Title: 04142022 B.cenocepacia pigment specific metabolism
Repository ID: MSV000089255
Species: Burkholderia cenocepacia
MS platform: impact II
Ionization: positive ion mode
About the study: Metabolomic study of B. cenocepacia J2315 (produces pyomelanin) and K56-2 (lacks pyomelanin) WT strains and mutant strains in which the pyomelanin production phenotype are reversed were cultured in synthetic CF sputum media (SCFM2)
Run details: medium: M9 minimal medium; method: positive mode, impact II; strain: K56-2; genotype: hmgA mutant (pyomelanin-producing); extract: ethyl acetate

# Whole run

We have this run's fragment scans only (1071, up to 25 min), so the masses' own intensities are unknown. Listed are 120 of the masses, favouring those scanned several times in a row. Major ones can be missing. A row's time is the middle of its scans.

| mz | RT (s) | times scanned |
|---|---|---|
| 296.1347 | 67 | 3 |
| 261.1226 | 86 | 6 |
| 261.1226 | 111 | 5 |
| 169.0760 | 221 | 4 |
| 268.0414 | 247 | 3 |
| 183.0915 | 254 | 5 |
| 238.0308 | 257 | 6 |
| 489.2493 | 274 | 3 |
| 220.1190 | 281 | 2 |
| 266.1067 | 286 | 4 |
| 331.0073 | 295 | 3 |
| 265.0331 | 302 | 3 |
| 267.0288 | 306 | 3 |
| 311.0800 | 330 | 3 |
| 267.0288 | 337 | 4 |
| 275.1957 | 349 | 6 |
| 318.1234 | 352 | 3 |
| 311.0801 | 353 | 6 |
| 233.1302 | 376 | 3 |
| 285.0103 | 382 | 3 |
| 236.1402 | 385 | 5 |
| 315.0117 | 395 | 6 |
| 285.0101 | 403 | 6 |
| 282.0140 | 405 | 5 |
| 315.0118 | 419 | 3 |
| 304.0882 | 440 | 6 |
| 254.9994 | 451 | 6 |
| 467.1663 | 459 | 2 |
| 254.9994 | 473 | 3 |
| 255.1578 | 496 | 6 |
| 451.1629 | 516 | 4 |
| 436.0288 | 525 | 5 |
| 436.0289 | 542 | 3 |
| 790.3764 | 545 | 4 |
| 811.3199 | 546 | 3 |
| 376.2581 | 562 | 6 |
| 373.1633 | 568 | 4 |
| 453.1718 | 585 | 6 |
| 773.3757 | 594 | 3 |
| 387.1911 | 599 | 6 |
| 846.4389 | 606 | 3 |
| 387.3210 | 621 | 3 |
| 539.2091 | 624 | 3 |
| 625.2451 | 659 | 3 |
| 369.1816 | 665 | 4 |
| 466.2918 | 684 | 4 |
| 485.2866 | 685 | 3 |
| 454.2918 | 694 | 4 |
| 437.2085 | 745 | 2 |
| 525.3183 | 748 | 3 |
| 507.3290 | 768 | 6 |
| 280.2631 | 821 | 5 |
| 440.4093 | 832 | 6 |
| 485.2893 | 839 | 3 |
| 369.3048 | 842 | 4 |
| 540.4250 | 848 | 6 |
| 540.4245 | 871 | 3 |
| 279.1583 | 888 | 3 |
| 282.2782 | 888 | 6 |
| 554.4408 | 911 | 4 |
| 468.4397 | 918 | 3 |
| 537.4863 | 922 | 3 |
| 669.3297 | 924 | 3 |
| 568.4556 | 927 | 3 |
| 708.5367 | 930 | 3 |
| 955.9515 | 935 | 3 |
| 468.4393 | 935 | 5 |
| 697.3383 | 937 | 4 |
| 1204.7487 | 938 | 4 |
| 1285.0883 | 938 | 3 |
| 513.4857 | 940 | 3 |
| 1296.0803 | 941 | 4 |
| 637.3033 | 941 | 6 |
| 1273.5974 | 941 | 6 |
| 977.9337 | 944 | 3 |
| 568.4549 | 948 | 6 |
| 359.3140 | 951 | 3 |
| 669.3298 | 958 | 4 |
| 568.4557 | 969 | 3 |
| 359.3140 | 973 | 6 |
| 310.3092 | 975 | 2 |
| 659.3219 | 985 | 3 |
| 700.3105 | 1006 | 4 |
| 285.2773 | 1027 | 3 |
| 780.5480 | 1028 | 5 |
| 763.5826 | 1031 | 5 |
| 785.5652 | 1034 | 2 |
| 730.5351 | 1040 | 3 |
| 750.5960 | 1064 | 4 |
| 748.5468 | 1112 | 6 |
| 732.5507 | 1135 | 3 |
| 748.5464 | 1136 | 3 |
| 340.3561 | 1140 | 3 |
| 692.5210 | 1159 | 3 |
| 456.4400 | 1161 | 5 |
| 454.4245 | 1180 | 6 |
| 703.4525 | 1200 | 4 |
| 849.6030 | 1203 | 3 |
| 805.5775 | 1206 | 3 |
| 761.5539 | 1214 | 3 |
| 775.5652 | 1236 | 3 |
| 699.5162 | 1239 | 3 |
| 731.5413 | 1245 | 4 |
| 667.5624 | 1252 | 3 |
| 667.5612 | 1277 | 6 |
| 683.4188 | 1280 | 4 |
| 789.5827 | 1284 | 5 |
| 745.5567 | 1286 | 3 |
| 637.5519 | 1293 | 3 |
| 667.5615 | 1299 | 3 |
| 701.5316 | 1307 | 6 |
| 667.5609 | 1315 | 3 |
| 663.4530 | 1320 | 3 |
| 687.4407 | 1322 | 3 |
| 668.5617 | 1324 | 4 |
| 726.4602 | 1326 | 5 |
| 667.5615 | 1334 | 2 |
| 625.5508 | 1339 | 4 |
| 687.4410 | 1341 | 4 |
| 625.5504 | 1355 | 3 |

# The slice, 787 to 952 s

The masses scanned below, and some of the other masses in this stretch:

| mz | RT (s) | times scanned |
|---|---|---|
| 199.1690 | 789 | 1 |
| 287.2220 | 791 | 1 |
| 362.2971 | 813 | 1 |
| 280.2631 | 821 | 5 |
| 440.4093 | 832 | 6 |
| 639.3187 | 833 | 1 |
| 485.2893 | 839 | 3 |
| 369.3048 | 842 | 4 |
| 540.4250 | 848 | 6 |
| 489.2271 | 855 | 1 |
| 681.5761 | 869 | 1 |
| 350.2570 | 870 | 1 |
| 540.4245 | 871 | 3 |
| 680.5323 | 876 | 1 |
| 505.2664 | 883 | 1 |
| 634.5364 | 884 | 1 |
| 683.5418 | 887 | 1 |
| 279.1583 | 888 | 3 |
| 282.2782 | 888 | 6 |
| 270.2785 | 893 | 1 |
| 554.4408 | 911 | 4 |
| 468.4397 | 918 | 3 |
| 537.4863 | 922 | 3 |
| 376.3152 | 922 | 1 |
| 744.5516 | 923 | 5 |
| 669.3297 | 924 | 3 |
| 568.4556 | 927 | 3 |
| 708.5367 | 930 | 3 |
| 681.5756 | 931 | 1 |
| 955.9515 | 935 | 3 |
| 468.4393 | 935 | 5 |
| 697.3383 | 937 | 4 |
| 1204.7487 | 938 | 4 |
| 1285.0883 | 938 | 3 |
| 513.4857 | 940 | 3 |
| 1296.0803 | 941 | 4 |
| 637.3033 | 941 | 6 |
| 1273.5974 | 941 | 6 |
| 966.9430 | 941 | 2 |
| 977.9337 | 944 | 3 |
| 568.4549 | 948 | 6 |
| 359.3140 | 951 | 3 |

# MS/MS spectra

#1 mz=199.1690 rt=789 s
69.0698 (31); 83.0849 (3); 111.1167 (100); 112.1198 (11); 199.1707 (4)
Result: Likely formula C12H22O2 ([M+H]+, ion C12H23O2+).
Fragment ions: m/z 199.1707 C12H23O2+ precursor; m/z 111.1167 C8H15+ (loss of C4H8O2); m/z 69.0698 C5H9+
Structure candidates, most likely first: 1-Octen-3-yl butyrate, C=CC(CCCCC)OC(=O)CCC as [M+H]+: 0.37; CC(C)C(=O)OCC(C)(C)C(O)C(C)C as [M+H-H2O]+: 0.03; not listed: 0.60

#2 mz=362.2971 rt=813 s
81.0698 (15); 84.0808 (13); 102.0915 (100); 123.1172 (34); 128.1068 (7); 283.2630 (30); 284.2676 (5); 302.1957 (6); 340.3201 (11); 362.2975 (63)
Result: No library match. Formula: undetermined. By mass alone: 123.1172 C9H15+, 102.0915 C5H12NO+, 84.0808 C5H10N+, 81.0698 C6H9+.

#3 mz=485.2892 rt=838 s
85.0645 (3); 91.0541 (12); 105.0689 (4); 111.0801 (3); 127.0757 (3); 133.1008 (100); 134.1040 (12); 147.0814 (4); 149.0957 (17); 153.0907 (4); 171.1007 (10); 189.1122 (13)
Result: Level 3: C29H40O6 | [M+H]+ | CCCc1ccc(C2OC(C(O)CO)C3OC(c4ccc(CCC)cc4)OC(CCC)C3O2)cc1 or isomer. (Benzenoids / Benzene and substituted derivatives).
Fragment ions: m/z 153.0907 C9H13O2+; m/z 149.0957 C10H13O+; m/z 133.1008 C10H13+; m/z 111.0801 C7H11O+; m/z 105.0689 C8H9+; m/z 91.0541 C7H7+

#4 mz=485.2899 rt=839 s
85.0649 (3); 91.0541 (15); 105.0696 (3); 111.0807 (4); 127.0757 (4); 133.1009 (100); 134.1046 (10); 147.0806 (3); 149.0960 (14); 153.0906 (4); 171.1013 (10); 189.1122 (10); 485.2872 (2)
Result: [M+H]+ of C29H40O6; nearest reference CCCc1ccc(C2OC(C(O)CO)C3OC(c4ccc(CCC)cc4)OC(CCC)C3O2)cc1, or a close isomer. Compound class: Benzenoids / Benzene and substituted derivatives.
Fragment ions: m/z 485.2872 C29H41O6+ precursor; m/z 153.0906 C9H13O2+; m/z 149.0960 C10H13O+; m/z 147.0806 C10H11O+; m/z 133.1009 C10H13+; m/z 111.0807 C7H11O+; m/z 105.0696 C8H9+; m/z 91.0541 C7H7+

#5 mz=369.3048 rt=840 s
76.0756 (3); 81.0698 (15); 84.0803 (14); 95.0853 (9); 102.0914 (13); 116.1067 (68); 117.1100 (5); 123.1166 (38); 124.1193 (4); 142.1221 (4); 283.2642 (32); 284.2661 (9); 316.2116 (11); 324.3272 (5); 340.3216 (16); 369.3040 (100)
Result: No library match. Formula: undetermined. By mass alone: 123.1166 C9H15+, 102.0914 C5H12NO+, 95.0853 C7H11+, 84.0803 C5H10N+, 81.0698 C6H9+. Commonly read as 84.0803 (lysine or pipecolate immonium), though other structures fit.

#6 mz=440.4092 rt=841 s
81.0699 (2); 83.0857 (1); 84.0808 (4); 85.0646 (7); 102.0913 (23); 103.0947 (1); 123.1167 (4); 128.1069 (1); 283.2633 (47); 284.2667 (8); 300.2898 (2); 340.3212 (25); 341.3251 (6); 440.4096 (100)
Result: Likely formula C27H53NO3 ([M+H]+, ion C27H54NO3+).
Fragment ions: m/z 440.4096 C27H54NO3+ precursor; m/z 340.3212 C21H42NO2+; m/z 300.2898 C18H38NO2+; m/z 283.2633 C18H35O2+; m/z 123.1167 C9H15+; m/z 102.0913 C5H12NO+; m/z 85.0646 C5H9O+; m/z 84.0808 C5H10N+; m/z 81.0699 C6H9+
Structure candidates for C27H53NO3 [M+H]+, most likely first: CCCCCCCCCCCCCCCC(=O)OCCN1C(C)(C)CC(O)CC1(C)C (in silico): 0.20; not listed: 0.80

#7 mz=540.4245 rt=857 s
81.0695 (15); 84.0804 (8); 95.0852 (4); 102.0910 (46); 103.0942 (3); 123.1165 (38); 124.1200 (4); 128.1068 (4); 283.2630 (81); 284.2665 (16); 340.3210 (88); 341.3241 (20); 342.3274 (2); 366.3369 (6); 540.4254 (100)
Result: Likely formula C31H57NO6 ([M+H]+, ion C31H58NO6+). Likely class: Fatty Acyls.
Fragment ions: m/z 540.4254 C31H58NO6+ precursor; m/z 366.3369 C23H44NO2+; m/z 340.3210 C21H42NO2+; m/z 283.2630 C18H35O2+; m/z 123.1165 C9H15+; m/z 102.0910 C5H12NO+; m/z 95.0852 C7H11+; m/z 84.0804 C5H10N+; m/z 81.0695 C6H9+
Structure candidates for C31H57NO6 [M+H]+, most likely first: CCCCCCCCCCCCCCCC(=O)OCCN1C(C)(C)CC(OC(=O)CCC(=O)O)CC1(C)C (in silico): 0.23; not listed: 0.77

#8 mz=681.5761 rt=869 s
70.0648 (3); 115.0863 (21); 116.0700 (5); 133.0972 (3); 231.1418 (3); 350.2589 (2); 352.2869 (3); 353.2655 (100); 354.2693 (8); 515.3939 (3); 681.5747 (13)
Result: Tentatively CCCCCCCCCCCCCC(CC(=O)NC(CCCN)C(=O)O)OC(=O)C(O)CCCCCCCCC1CC1CCCCCC or a related isomer (C40H76N2O6, [M+H]+).
Fragment ions: m/z 681.5747 C40H77N2O6+ precursor; m/z 353.2655 C16H37N2O6+; m/z 116.0700 C5H10NO2+; m/z 115.0863 C5H11N2O+
Structure candidates for C40H76N2O6 [M+H]+, most likely first: CCCCCCCCCCCCCC(CC(=O)NC(CCCN)C(=O)O)OC(=O)C(O)CCCCCCCCC1CC1CCCCCC: 0.32; CCCCCCCCCCCCCC(CC(=O)NC(CCCN)C(=O)O)OC(=O)CC(O)CCCCCCCC1CC1CCCCCC: 0.32; not listed: 0.36

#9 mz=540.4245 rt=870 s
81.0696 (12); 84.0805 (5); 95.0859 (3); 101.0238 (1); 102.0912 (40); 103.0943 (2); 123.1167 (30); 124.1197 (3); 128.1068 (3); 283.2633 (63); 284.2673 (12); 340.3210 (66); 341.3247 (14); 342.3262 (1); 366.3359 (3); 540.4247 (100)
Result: Likely formula C31H57NO6 ([M+H]+, ion C31H58NO6+). Likely class: Fatty Acyls.
Fragment ions: m/z 540.4247 C31H58NO6+ precursor; m/z 366.3359 C23H44NO2+; m/z 340.3210 C21H42NO2+; m/z 283.2633 C18H35O2+; m/z 128.1068 C7H14NO+; m/z 123.1167 C9H15+; m/z 102.0912 C5H12NO+; m/z 95.0859 C7H11+; m/z 84.0805 C5H10N+; m/z 81.0696 C6H9+
Structure candidates for C31H57NO6 [M+H]+, most likely first: CCCCCCCCCCCCCCCC(=O)OCCN1C(C)(C)CC(OC(=O)CCC(=O)O)CC1(C)C (in silico): 0.23; not listed: 0.77

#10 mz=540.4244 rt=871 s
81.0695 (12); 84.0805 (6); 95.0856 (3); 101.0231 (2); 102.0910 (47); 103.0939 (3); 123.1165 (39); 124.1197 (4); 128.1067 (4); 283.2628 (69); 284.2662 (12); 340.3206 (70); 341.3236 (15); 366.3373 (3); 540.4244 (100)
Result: Likely formula C31H57NO6 ([M+H]+, ion C31H58NO6+). Likely class: Fatty Acyls.
Fragment ions: m/z 540.4244 C31H58NO6+ precursor; m/z 366.3373 C23H44NO2+; m/z 340.3206 C21H42NO2+; m/z 283.2628 C18H35O2+; m/z 128.1067 C7H14NO+; m/z 123.1165 C9H15+; m/z 102.0910 C5H12NO+; m/z 95.0856 C7H11+; m/z 84.0805 C5H10N+; m/z 81.0695 C6H9+
Structure candidates for C31H57NO6 [M+H]+, most likely first: CCCCCCCCCCCCCCCC(=O)OCCN1C(C)(C)CC(OC(=O)CCC(=O)O)CC1(C)C (in silico): 0.23; not listed: 0.77

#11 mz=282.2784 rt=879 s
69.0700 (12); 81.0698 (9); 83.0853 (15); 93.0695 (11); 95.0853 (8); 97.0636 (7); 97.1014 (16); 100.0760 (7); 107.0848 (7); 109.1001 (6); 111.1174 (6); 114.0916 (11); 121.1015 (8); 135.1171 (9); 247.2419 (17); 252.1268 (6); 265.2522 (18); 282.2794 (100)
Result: Level 3: C18H35NO | [M+H]+ | FA 18:1 amide or isomer. The chain is known only by its carbons and double bonds. Class: fatty acid amide.
Fragment ions: m/z 282.2794 C18H36NO+ precursor; m/z 265.2522 C18H33O+ (loss of NH3); m/z 247.2419 C18H31+ (loss of H2O + NH3); m/z 135.1171 C10H15+; m/z 121.1015 C9H13+; m/z 114.0916 C6H12NO+; m/z 111.1174 C8H15+; m/z 109.1001 C8H13+; m/z 107.0848 C8H11+; m/z 100.0760 C5H10NO+; m/z 97.1014 C7H13+; m/z 97.0636 C6H9O+; m/z 95.0853 C7H11+; m/z 93.0695 C7H9+; m/z 83.0853 C6H11+; m/z 81.0698 C6H9+; m/z 69.0700 C5H9+

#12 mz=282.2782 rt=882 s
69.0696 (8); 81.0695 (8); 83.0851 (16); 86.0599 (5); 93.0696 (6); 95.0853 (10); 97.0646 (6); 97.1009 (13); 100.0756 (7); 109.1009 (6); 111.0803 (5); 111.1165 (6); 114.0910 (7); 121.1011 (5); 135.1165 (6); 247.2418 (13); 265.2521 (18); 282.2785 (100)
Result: Lipid FA 18:1 amide (C18H35NO, [M+H]+), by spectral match. Compound class: fatty acid amide.
Fragment ions: m/z 282.2785 C18H36NO+ precursor; m/z 265.2521 C18H33O+ (loss of NH3); m/z 247.2418 C18H31+ (loss of H2O + NH3); m/z 135.1165 C10H15+; m/z 121.1011 C9H13+; m/z 114.0910 C6H12NO+; m/z 111.1165 C8H15+; m/z 109.1009 C8H13+; m/z 100.0756 C5H10NO+; m/z 97.1009 C7H13+; m/z 95.0853 C7H11+; m/z 93.0696 C7H9+; m/z 86.0599 C4H8NO+; m/z 83.0851 C6H11+; m/z 81.0695 C6H9+; m/z 69.0696 C5H9+

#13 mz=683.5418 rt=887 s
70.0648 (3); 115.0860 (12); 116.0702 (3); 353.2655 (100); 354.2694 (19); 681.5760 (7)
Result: Ion formula C38H76NaO8+; adduct and structure open.

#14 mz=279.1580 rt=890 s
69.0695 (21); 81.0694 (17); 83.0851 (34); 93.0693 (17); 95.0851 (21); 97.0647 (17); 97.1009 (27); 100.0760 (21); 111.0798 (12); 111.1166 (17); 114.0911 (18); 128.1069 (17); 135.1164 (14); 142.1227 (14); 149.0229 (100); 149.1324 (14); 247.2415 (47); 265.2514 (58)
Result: Likely formula C16H22O4 ([M+H]+, ion C16H23O4+).
Fragment ions: m/z 149.1324 C11H17+; m/z 149.0229 C8H5O3+; m/z 135.1164 C10H15+; m/z 111.1166 C8H15+; m/z 111.0798 C7H11O+; m/z 97.1009 C7H13+; m/z 97.0647 C6H9O+; m/z 95.0851 C7H11+; m/z 93.0693 C7H9+; m/z 83.0851 C6H11+; m/z 81.0694 C6H9+; m/z 69.0695 C5H9+
Structure candidates for C16H22O4 [M+H]+, most likely first: Dibutyl phthalate, CCCCOC(=O)c1ccccc1C(=O)OCCCC: 0.11; not listed: 0.89

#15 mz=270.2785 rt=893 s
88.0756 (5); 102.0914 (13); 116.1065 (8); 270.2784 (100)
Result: Likely formula C17H35NO ([M+H]+, ion C17H36NO+). Likely class: Fatty Acyls.
Fragment ions: m/z 270.2784 C17H36NO+ precursor; m/z 116.1065 C6H14NO+; m/z 102.0914 C5H12NO+; m/z 88.0756 C4H10NO+

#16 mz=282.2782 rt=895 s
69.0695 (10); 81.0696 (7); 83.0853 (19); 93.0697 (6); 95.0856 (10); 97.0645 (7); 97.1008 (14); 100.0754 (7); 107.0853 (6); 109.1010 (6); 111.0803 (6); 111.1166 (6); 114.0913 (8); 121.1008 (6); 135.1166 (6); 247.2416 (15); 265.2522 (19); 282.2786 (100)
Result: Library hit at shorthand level: FA 18:1 amide | C18H35NO | [M+H]+. Belongs to fatty acid amide.
Fragment ions: m/z 282.2786 C18H36NO+ precursor; m/z 265.2522 C18H33O+ (loss of NH3); m/z 247.2416 C18H31+ (loss of H2O + NH3); m/z 135.1166 C10H15+; m/z 121.1008 C9H13+; m/z 114.0913 C6H12NO+; m/z 111.1166 C8H15+; m/z 111.0803 C7H11O+; m/z 109.1010 C8H13+; m/z 107.0853 C8H11+; m/z 100.0754 C5H10NO+; m/z 97.1008 C7H13+; m/z 97.0645 C6H9O+; m/z 95.0856 C7H11+; m/z 93.0697 C7H9+; m/z 83.0853 C6H11+; m/z 81.0696 C6H9+

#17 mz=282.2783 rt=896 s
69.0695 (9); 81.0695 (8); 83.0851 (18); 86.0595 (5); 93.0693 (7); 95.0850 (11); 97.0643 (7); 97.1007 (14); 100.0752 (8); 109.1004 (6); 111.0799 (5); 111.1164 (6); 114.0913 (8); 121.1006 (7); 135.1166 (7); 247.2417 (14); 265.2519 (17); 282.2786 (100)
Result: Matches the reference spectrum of FA 18:1 amide: C18H35NO, ion [M+H]+. Class: fatty acid amide.
Fragment ions: m/z 282.2786 C18H36NO+ precursor; m/z 265.2519 C18H33O+ (loss of NH3); m/z 247.2417 C18H31+ (loss of H2O + NH3); m/z 135.1166 C10H15+; m/z 121.1006 C9H13+; m/z 114.0913 C6H12NO+; m/z 111.1164 C8H15+; m/z 109.1004 C8H13+; m/z 100.0752 C5H10NO+; m/z 97.1007 C7H13+; m/z 95.0850 C7H11+; m/z 93.0693 C7H9+; m/z 86.0595 C4H8NO+; m/z 83.0851 C6H11+; m/z 81.0695 C6H9+; m/z 69.0695 C5H9+

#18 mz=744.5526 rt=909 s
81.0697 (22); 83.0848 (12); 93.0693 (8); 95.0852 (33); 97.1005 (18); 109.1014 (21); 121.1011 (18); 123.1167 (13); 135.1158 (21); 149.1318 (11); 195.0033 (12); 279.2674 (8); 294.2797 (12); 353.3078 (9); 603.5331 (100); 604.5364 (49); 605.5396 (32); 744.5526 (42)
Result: PE 36:2, C41H78NO8P, [M+H]+; phosphatidylethanolamine by its class-specific fragments. Only the total of carbons and double bonds is known.
Fragment ions: m/z 744.5526 C41H79NO8P+ precursor; m/z 603.5331 C39H71O4+; m/z 294.2797 C19H36NO+; m/z 279.2674 C19H35O+; m/z 149.1318 C11H17+; m/z 135.1158 C10H15+; m/z 123.1167 C9H15+; m/z 121.1011 C9H13+; m/z 109.1014 C8H13+; m/z 97.1005 C7H13+; m/z 95.0852 C7H11+; m/z 93.0693 C7H9+; m/z 83.0848 C6H11+; m/z 81.0697 C6H9+

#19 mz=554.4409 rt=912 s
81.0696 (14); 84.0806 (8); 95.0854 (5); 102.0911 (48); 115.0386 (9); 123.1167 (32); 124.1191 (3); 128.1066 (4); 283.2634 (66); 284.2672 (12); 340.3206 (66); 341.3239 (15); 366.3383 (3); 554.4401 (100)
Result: Ion formula C32H60NO6+; adduct and structure open. Likely class: Fatty Acyls.
Fragment ions: m/z 554.4401 C32H60NO6+ precursor; m/z 340.3206 C21H42NO2+; m/z 283.2634 C18H35O2+; m/z 128.1066 C7H14NO+; m/z 123.1167 C9H15+; m/z 115.0386 C5H7O3+; m/z 102.0911 C5H12NO+; m/z 95.0854 C7H11+; m/z 84.0806 C5H10N+; m/z 81.0696 C6H9+

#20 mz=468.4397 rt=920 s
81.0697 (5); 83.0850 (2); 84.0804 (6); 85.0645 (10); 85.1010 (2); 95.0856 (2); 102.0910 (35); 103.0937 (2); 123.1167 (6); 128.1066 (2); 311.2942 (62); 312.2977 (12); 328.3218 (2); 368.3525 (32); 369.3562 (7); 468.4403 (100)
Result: Likely formula C29H57NO3 ([M+H]+, ion C29H58NO3+). Likely class: Fatty Acyls.
Fragment ions: m/z 468.4403 C29H58NO3+ precursor; m/z 368.3525 C23H46NO2+; m/z 311.2942 C20H39O2+; m/z 123.1167 C9H15+; m/z 102.0910 C5H12NO+; m/z 85.0645 C5H9O+; m/z 84.0804 C5H10N+; m/z 81.0697 C6H9+
Structure candidates for C29H57NO3 [M+H]+, most likely first: CCCCCCCCCCCCCCCCCC(=O)OCCN1C(C)(C)CC(O)CC1(C)C: 0.59; not listed: 0.41

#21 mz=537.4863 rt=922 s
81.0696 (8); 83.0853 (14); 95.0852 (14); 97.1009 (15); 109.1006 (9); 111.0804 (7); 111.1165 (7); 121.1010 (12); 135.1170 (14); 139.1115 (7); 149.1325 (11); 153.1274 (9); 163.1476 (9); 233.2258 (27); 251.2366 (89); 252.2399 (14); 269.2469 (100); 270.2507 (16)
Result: Ion formula C34H65O4+; adduct and structure open. Likely class: Fatty Acyls.
Fragment ions: m/z 269.2469 C17H33O2+; m/z 251.2366 C17H31O+; m/z 233.2258 C17H29+; m/z 163.1476 C12H19+; m/z 153.1274 C10H17O+; m/z 149.1325 C11H17+; m/z 139.1115 C9H15O+; m/z 135.1170 C10H15+; m/z 121.1010 C9H13+; m/z 111.1165 C8H15+; m/z 111.0804 C7H11O+; m/z 109.1006 C8H13+; m/z 97.1009 C7H13+; m/z 95.0852 C7H11+; m/z 83.0853 C6H11+; m/z 81.0696 C6H9+

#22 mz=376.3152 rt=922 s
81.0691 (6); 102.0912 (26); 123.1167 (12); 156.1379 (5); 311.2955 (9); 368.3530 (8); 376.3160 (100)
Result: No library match. Formula: undetermined. By mass alone: 123.1167 C9H15+, 81.0691 C6H9+.

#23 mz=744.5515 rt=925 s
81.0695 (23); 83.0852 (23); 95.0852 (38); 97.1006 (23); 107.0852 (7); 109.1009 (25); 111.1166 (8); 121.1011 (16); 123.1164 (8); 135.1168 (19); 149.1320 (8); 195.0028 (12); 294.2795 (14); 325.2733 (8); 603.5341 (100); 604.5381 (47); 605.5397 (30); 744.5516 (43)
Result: [M+H]+ of PE 36:2, C41H78NO8P (rule-based lipid annotation). Sum composition; the individual chains are not resolved.
Fragment ions: m/z 744.5516 C41H79NO8P+ precursor; m/z 603.5341 C39H71O4+; m/z 325.2733 C20H37O3+; m/z 294.2795 C19H36NO+; m/z 149.1320 C11H17+; m/z 135.1168 C10H15+; m/z 123.1164 C9H15+; m/z 121.1011 C9H13+; m/z 111.1166 C8H15+; m/z 109.1009 C8H13+; m/z 107.0852 C8H11+; m/z 97.1006 C7H13+; m/z 95.0852 C7H11+; m/z 83.0852 C6H11+; m/z 81.0695 C6H9+

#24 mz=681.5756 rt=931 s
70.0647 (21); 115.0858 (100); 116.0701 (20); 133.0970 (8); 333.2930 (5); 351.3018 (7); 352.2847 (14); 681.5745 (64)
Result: Tentatively CCCCCCCCCCCCCC(CC(=O)NC(CCCN)C(=O)O)OC(=O)CC(O)CCCCCCCC1CC1CCCCCC or a related isomer (C40H76N2O6, [M+H]+). Likely class: Carboxylic acids and derivatives.
Fragment ions: m/z 681.5745 C40H77N2O6+ precursor; m/z 352.2847 C21H38NO3+; m/z 133.0970 C5H13N2O2+; m/z 116.0701 C5H10NO2+; m/z 115.0858 C5H11N2O+; m/z 70.0647 C4H8N+

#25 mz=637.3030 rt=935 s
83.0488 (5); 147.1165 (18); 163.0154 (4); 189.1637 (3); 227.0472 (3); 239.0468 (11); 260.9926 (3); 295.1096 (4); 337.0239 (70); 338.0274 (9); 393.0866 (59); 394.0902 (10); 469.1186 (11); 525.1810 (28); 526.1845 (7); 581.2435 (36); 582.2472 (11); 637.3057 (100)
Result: Ion formula probably C33H51O8P2+.
Fragment ions: m/z 637.3057 C33H51O8P2+ precursor; m/z 581.2435 C29H43O8P2+ (loss of C4H8); m/z 525.1810 C25H35O8P2+; m/z 469.1186 C21H27O8P2+; m/z 393.0866 C15H23O8P2+; m/z 239.0468 C11H12O4P+; m/z 163.0154 C5H8O4P+; m/z 147.1165 C11H15+; m/z 83.0488 C5H7O+
Structure candidates for C33H50O8P2 [M+H]+, most likely first: CC(C)(C)c1ccc(OP2(=O)OCC3(CO2)COP(=O)(Oc2ccc(C(C)(C)C)cc2C(C)(C)C)OC3)c(C(C)(C)C)c1: 0.47; not listed: 0.53

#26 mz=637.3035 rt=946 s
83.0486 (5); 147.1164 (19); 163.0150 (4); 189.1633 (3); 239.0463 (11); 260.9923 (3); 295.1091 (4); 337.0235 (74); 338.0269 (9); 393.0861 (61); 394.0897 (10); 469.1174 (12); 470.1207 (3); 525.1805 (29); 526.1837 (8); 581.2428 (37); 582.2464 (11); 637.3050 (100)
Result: Ion formula probably C33H51O8P2+.
Fragment ions: m/z 637.3050 C33H51O8P2+ precursor; m/z 581.2428 C29H43O8P2+ (loss of C4H8); m/z 525.1805 C25H35O8P2+; m/z 469.1174 C21H27O8P2+; m/z 393.0861 C15H23O8P2+; m/z 295.1091 C15H20O4P+; m/z 260.9923 C5H11O8P2+; m/z 239.0463 C11H12O4P+; m/z 163.0150 C5H8O4P+; m/z 147.1164 C11H15+; m/z 83.0486 C5H7O+
Structure candidates for C33H50O8P2 [M+H]+, most likely first: CC(C)(C)c1ccc(OP2(=O)OCC3(CO2)COP(=O)(Oc2ccc(C(C)(C)C)cc2C(C)(C)C)OC3)c(C(C)(C)C)c1: 0.47; not listed: 0.53

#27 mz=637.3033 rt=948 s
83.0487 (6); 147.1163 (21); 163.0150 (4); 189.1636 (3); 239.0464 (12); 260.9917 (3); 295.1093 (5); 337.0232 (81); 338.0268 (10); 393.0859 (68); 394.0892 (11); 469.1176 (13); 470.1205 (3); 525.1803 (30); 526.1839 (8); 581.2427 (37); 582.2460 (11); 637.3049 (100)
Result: Ion formula probably C33H51O8P2+.
Fragment ions: m/z 637.3049 C33H51O8P2+ precursor; m/z 581.2427 C29H43O8P2+ (loss of C4H8); m/z 525.1803 C25H35O8P2+; m/z 469.1176 C21H27O8P2+; m/z 393.0859 C15H23O8P2+; m/z 239.0464 C11H12O4P+; m/z 163.0150 C5H8O4P+; m/z 147.1163 C11H15+; m/z 83.0487 C5H7O+
Structure candidates for C33H50O8P2 [M+H]+, most likely first: CC(C)(C)c1ccc(OP2(=O)OCC3(CO2)COP(=O)(Oc2ccc(C(C)(C)C)cc2C(C)(C)C)OC3)c(C(C)(C)C)c1: 0.47; not listed: 0.53

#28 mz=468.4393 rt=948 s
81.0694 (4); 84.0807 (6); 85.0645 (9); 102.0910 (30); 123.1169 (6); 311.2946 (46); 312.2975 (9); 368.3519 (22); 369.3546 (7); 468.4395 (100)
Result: Tentatively CCCCCCCCCCCCCCCCCC(=O)OCCN1C(C)(C)CC(O)CC1(C)C or a related isomer (C29H57NO3, [M+H]+). Likely class: Fatty Acyls.
Fragment ions: m/z 468.4395 C29H58NO3+ precursor; m/z 368.3519 C23H46NO2+; m/z 311.2946 C20H39O2+; m/z 123.1169 C9H15+; m/z 102.0910 C5H12NO+; m/z 85.0645 C5H9O+; m/z 84.0807 C5H10N+; m/z 81.0694 C6H9+

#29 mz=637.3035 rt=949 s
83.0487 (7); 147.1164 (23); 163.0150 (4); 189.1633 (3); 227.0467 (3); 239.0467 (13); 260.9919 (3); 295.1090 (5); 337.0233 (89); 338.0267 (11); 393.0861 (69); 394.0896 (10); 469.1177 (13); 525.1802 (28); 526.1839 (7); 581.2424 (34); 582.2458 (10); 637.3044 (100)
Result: Ion formula probably C33H51O8P2+.
Fragment ions: m/z 637.3044 C33H51O8P2+ precursor; m/z 581.2424 C29H43O8P2+ (loss of C4H8); m/z 525.1802 C25H35O8P2+; m/z 469.1177 C21H27O8P2+; m/z 393.0861 C15H23O8P2+; m/z 295.1090 C15H20O4P+; m/z 239.0467 C11H12O4P+; m/z 163.0150 C5H8O4P+; m/z 147.1164 C11H15+; m/z 83.0487 C5H7O+
Structure candidates for C33H50O8P2 [M+H]+, most likely first: CC(C)(C)c1ccc(OP2(=O)OCC3(CO2)COP(=O)(Oc2ccc(C(C)(C)C)cc2C(C)(C)C)OC3)c(C(C)(C)C)c1: 0.47; not listed: 0.53

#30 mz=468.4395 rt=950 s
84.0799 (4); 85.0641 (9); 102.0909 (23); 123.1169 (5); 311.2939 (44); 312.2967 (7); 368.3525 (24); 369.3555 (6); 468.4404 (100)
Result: Tentatively CCCCCCCCCCCCCCCCCC(=O)OCCN1C(C)(C)CC(O)CC1(C)C or a related isomer (C29H57NO3, [M+H]+). Likely class: Fatty Acyls.
Fragment ions: m/z 468.4404 C29H58NO3+ precursor; m/z 368.3525 C23H46NO2+; m/z 311.2939 C20H39O2+; m/z 123.1169 C9H15+; m/z 102.0909 C5H12NO+; m/z 85.0641 C5H9O+; m/z 84.0799 C5H10N+

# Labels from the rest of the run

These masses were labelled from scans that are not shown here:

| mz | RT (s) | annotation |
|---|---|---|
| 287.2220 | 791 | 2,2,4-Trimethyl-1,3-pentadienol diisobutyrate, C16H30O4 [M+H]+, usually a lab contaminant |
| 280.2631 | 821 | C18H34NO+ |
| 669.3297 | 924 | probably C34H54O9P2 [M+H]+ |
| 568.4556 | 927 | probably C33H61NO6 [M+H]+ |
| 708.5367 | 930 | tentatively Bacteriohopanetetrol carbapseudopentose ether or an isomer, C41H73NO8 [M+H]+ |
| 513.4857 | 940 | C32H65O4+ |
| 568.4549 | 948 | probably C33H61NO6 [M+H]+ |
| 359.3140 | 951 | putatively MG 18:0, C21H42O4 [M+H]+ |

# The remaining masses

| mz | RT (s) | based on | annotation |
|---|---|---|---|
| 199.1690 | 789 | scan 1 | probably C12H22O2 [M+H]+ |
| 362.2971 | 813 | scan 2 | unknown |
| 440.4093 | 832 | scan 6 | probably C27H53NO3 [M+H]+ |
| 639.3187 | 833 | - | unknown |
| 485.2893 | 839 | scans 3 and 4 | tentatively CCCc1ccc(C2OC(C(O)CO)C3OC(c4ccc(CCC)cc4)OC(CCC)C3O2)cc1 or an isomer, C29H40O6 [M+H]+ |
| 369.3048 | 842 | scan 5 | unknown |
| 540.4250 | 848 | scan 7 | probably C31H57NO6 [M+H]+ |
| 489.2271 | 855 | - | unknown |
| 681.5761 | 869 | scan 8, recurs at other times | tentatively CCCCCCCCCCCCCC(CC(=O)NC(CCCN)C(=O)O)OC(=O)C(O)CCCCCCCCC1CC1CCCCCC or an isomer, C40H76N2O6 [M+H]+ (perhaps background, or a peak's tail) |
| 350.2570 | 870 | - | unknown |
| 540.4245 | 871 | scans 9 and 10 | probably C31H57NO6 [M+H]+ |
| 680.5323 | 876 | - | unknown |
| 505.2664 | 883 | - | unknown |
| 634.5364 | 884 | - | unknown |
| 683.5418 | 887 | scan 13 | C38H76NaO8+ |
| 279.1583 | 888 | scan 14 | probably C16H22O4 [M+H]+ |
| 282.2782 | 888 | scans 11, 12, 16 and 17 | putatively FA 18:1 amide, C18H35NO [M+H]+, usually a lab contaminant |
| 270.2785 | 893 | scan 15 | probably C17H35NO [M+H]+ |
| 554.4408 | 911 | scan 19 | C32H60NO6+ |
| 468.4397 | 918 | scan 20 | probably C29H57NO3 [M+H]+ |
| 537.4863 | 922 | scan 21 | C34H65O4+ |
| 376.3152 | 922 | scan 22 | unknown |
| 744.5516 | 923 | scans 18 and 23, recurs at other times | PE 36:2, C41H78NO8P [M+H]+ (perhaps background, or a peak's tail) |
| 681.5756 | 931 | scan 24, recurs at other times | tentatively CCCCCCCCCCCCCC(CC(=O)NC(CCCN)C(=O)O)OC(=O)CC(O)CCCCCCCC1CC1CCCCCC or an isomer, C40H76N2O6 [M+H]+ (perhaps background, or a peak's tail) |
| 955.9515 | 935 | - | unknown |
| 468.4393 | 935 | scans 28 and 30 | tentatively CCCCCCCCCCCCCCCCCC(=O)OCCN1C(C)(C)CC(O)CC1(C)C or an isomer, C29H57NO3 [M+H]+, usually a lab contaminant |
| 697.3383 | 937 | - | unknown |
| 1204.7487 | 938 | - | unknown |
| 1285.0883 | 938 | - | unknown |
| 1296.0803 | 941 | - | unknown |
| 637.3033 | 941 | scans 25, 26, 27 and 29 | tentatively C33H51O8P2+ |
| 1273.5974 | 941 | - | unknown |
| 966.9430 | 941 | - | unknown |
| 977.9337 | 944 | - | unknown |